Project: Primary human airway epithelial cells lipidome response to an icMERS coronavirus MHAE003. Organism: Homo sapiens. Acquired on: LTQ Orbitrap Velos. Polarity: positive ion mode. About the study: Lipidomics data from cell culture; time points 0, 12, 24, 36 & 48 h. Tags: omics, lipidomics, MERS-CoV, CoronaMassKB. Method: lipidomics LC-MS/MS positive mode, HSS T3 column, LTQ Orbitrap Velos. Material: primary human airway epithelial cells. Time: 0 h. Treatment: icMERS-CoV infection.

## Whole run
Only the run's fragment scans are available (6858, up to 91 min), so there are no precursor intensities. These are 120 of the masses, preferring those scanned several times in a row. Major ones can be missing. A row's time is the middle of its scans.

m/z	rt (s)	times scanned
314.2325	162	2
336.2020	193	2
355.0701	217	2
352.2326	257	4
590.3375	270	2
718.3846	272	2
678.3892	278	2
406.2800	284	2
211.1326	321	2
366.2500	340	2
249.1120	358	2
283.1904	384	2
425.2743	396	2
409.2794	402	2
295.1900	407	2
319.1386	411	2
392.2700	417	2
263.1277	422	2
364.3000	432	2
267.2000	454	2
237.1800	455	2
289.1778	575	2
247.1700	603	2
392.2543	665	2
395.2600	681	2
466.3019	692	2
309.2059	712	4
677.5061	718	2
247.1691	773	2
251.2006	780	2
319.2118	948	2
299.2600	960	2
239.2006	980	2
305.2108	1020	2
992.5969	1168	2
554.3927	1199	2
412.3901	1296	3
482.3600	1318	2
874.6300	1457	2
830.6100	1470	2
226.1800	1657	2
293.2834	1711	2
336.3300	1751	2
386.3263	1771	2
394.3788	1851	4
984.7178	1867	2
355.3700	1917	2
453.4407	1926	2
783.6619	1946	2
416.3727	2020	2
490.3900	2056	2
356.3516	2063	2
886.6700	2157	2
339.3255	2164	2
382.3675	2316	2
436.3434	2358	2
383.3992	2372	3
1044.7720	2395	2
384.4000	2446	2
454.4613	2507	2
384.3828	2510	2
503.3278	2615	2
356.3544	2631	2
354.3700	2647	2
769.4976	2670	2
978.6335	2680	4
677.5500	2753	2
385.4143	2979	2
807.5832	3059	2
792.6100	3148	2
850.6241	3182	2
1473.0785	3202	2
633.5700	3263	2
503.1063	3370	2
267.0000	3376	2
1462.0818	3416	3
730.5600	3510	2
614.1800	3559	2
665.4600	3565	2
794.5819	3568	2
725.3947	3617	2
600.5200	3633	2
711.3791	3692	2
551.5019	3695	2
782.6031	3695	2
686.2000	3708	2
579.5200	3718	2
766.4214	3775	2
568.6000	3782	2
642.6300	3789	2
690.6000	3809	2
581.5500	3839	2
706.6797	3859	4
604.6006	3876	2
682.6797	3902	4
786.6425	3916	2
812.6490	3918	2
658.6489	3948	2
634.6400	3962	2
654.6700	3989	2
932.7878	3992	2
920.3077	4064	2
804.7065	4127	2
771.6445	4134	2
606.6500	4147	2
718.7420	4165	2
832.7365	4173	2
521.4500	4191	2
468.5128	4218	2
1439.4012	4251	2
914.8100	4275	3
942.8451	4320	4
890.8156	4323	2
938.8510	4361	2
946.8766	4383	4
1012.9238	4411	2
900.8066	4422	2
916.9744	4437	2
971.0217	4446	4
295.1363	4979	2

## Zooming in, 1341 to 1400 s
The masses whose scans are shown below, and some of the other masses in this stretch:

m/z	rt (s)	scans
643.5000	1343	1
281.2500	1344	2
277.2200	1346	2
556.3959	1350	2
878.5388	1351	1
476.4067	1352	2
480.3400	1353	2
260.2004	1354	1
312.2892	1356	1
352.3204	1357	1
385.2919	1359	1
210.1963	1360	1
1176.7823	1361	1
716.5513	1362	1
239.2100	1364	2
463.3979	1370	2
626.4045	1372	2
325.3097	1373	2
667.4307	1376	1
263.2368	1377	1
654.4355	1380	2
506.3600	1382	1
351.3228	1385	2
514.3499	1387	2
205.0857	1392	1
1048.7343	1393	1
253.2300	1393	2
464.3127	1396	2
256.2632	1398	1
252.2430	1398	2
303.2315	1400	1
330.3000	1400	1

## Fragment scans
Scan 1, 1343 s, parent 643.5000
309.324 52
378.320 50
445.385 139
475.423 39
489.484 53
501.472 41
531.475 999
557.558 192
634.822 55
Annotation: Reads as inorganic or metal-containing ion. This scan alone may not settle the call.

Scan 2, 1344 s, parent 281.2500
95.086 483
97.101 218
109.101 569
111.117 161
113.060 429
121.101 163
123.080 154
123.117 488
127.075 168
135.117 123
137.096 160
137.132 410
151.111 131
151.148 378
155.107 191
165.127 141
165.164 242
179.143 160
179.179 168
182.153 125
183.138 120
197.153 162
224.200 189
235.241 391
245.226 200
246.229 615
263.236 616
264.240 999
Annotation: No confident formula. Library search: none.

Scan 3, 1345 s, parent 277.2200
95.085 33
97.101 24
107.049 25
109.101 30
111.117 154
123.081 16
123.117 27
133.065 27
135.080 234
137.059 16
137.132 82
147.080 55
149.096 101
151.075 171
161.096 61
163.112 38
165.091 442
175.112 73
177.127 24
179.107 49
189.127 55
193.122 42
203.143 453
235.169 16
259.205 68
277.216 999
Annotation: No confident formula. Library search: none.

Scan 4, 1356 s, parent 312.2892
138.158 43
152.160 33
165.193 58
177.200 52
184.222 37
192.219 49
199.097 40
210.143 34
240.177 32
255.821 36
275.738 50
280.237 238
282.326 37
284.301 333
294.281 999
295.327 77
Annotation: Tentative composition C19H38NO2+.

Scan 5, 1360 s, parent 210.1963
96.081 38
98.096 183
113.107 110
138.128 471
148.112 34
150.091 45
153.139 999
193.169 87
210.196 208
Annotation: Likely formula C12H23N3 ([M+H]+, ion C12H24N3+).
Annotated peaks: m/z 98.096 C6H12N+ (loss of C6H12N2); m/z 113.107 C6H13N2+ (loss of C6H11N); m/z 138.128 C9H16N+ (loss of C3H8N2); m/z 153.139 C9H17N2+ (loss of C3H7N); m/z 193.169 C12H21N2+ (loss of NH3); m/z 210.196 C12H24N3+ precursor

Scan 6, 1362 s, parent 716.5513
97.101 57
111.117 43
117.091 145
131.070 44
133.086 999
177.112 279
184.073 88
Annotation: [M+NH4]+ of C36H74O12; a weak lead is CCCCCCCCCCCCCCOCCOCCOCCOCCOCCOCCOCCOCCOCCOCCOCCO or something close to it. Likely class: Organooxygen compounds.
Annotated peaks: m/z 97.101 C7H13+; m/z 111.117 C8H15+; m/z 117.091 C6H13O2+; m/z 131.070 C6H11O3+; m/z 133.086 C6H13O3+; m/z 177.112 C8H17O4+

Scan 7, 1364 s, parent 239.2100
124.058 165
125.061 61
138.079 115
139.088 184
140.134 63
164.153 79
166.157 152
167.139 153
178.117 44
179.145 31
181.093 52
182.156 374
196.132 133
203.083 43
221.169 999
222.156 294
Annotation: Composition C14H27N2O+; not identified further. This scan alone may not settle the call. Much of the strong signal is not assigned to this ion.

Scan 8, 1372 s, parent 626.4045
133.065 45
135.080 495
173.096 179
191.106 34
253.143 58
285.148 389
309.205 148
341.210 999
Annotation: Likely formula C37H52O7 ([M+NH4]+, ion C37H56NO7+). Likely class: Benzene and substituted derivatives.
Annotated peaks: m/z 133.065 C9H9O+; m/z 135.080 C9H11O+; m/z 173.096 C12H13O+; m/z 253.143 C14H21O4+; m/z 285.148 C18H21O3+; m/z 309.205 C18H29O4+; m/z 341.210 C22H29O3+

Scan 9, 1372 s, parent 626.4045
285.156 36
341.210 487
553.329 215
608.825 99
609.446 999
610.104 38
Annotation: Composition C37H56NO7+; not identified further. This scan alone may not settle the call. Much of the strong signal is not assigned to this ion.

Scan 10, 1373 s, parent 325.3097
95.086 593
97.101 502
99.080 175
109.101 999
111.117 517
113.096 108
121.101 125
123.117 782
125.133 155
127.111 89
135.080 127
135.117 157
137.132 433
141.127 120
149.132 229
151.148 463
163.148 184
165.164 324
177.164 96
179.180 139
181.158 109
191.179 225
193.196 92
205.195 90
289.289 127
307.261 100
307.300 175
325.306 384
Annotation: Likely formula C21H40O2 ([M+H]+, ion C21H41O2+).
Annotated peaks: m/z 95.086 C7H11+; m/z 97.101 C7H13+; m/z 99.080 C6H11O+; m/z 109.101 C8H13+; m/z 111.117 C8H15+; m/z 113.096 C7H13O+; m/z 121.101 C9H13+; m/z 123.117 C9H15+; m/z 125.133 C9H17+; m/z 135.117 C10H15+; m/z 137.132 C10H17+ (loss of C11H24O2); m/z 141.127 C9H17O+ (loss of C12H24O); m/z 149.132 C11H17+; m/z 151.148 C11H19+ (loss of C10H22O2); m/z 163.148 C12H19+; m/z 165.164 C12H21+ (loss of C9H20O2); m/z 177.164 C13H21+; m/z 179.180 C13H23+ (loss of C8H18O2); m/z 181.158 C12H21O+ (loss of C9H20O); m/z 193.196 C14H25+ (loss of C7H16O2); m/z 289.289 C21H37+ (loss of 2 H2O); m/z 307.300 C21H39O+ (loss of H2O)

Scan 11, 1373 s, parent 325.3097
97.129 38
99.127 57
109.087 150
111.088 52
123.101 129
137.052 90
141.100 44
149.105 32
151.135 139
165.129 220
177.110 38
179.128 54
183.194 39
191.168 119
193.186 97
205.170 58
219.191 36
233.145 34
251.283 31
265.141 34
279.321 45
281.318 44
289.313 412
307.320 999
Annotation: Composition C21H41O2+; not identified further. This scan alone may not settle the call. Much of the strong signal is not assigned to this ion.

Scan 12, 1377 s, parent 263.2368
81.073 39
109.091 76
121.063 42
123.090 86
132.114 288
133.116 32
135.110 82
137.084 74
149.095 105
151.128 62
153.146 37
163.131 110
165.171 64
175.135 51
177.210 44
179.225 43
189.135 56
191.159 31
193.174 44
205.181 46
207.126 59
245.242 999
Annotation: Composition C18H31O+; not identified further. This scan alone may not settle the call. Much of the strong signal is not assigned to this ion.

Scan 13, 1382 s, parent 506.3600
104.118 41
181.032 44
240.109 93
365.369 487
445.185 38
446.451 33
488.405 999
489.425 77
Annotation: Composition C26H53NO6P+; not identified further. This scan alone may not settle the call.

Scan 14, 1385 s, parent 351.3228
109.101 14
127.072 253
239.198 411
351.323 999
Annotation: Likely formula C19H38N6 ([M+H]+, ion C19H39N6+).
Possible structures for C19H38N6 [M+H]+ (probability): CC(C)(C)CC(C)(C)Nc1nc(N)nc(NC(C)(C)CC(C)(C)C)n1 (in silico) (18%); not listed (82%)
Annotated peaks: m/z 239.198 C11H23N6+ (loss of C8H16); m/z 351.323 C19H39N6+ precursor

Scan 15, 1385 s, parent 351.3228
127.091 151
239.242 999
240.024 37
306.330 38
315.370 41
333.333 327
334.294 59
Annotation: Tentative composition C19H39N6+. This scan alone may not settle the call. Much of the strong signal is not assigned to this ion.

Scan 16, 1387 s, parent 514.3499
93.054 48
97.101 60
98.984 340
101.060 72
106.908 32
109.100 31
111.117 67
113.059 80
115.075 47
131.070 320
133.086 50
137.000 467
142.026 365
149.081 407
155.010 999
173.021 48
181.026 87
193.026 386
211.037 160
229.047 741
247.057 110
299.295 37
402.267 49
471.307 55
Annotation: Tentative composition C24H53NO8P+.
Annotated peaks: m/z 93.054 C3H9O3+; m/z 97.101 C7H13+; m/z 98.984 H4O4P+; m/z 101.060 C5H9O2+; m/z 111.117 C8H15+; m/z 113.059 C6H9O2+; m/z 115.075 C6H11O2+; m/z 131.070 C6H11O3+; m/z 133.086 C6H13O3+; m/z 137.000 C3H6O4P+; m/z 149.081 C6H13O4+; m/z 155.010 C3H8O5P+; m/z 173.021 C3H10O6P+; m/z 181.026 C5H10O5P+; m/z 193.026 C6H10O5P+; m/z 211.037 C6H12O6P+; m/z 229.047 C6H14O7P+; m/z 247.057 C6H16O8P+; m/z 471.307 C22H48O8P+ (loss of C2H5N)

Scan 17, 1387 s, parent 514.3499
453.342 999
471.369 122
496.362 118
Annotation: Tentative composition C24H53NO8P+. This scan alone may not settle the call.

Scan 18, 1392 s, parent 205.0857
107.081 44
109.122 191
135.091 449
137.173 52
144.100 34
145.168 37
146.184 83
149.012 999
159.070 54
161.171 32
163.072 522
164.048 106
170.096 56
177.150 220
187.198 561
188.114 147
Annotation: Composition C12H13O3+; not identified further. This scan alone may not settle the call. Much of the strong signal is not assigned to this ion.

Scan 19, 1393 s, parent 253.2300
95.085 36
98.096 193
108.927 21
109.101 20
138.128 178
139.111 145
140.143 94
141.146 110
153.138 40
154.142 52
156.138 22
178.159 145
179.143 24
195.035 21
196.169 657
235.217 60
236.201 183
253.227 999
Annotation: No confident formula. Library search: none.

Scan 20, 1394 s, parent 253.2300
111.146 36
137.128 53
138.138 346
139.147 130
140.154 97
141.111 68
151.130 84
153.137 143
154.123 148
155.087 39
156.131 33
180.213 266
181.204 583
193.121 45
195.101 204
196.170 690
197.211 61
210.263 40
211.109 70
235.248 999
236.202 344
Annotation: No confident formula. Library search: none.

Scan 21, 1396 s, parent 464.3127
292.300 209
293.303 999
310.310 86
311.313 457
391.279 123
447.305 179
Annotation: Composition C23H47NO6P+; not identified further.

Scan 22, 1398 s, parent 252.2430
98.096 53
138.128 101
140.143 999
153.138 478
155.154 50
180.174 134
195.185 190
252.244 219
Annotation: Likely formula C15H29N3 ([M+H]+, ion C15H30N3+).
Annotated peaks: m/z 98.096 C6H12N+ (loss of C9H18N2); m/z 138.128 C9H16N+ (loss of C6H14N2); m/z 140.143 C9H18N+ (loss of C6H12N2); m/z 153.138 C9H17N2+ (loss of C6H13N); m/z 155.154 C9H19N2+ (loss of C6H11N); m/z 180.174 C12H22N+ (loss of C3H8N2); m/z 195.185 C12H23N2+ (loss of C3H7N); m/z 252.244 C15H30N3+ precursor

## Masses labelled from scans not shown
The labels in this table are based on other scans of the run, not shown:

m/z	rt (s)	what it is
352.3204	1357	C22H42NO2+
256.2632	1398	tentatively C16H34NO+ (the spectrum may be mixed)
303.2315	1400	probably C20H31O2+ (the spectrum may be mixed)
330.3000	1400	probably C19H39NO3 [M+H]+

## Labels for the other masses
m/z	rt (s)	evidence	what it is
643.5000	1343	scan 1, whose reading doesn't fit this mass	no label
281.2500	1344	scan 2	no label
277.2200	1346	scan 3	no label
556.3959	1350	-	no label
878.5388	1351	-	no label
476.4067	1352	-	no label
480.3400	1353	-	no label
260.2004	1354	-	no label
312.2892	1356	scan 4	tentatively C19H38NO2+
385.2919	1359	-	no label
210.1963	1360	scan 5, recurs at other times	probably C12H23N3 [M+H]+ (perhaps background, or a peak's tail)
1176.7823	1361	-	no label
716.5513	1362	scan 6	tentatively CCCCCCCCCCCCCCOCCOCCOCCOCCOCCOCCOCCOCCOCCOCCOCCO or an isomer, C36H74O12 [M+NH4]+, usually a lab contaminant
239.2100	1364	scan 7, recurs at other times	probably C14H27N2O+ (the spectrum may be mixed) (perhaps background, or a peak's tail)
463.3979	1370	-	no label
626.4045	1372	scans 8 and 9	probably C37H52O7 [M+NH4]+
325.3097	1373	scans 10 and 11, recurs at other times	probably C21H40O2 [M+H]+ (perhaps background, or a peak's tail)
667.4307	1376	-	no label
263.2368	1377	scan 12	probably C18H31O+ (the spectrum may be mixed)
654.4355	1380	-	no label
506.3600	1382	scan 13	probably C26H53NO6P+
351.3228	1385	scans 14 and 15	probably C19H38N6 [M+H]+
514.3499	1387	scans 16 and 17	tentatively C24H53NO8P+
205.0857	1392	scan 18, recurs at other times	probably C12H13O3+ (the spectrum may be mixed) (perhaps background, or a peak's tail)
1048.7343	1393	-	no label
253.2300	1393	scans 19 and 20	no label
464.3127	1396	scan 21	probably C23H47NO6P+
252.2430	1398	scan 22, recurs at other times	probably C15H29N3 [M+H]+ (perhaps background, or a peak's tail)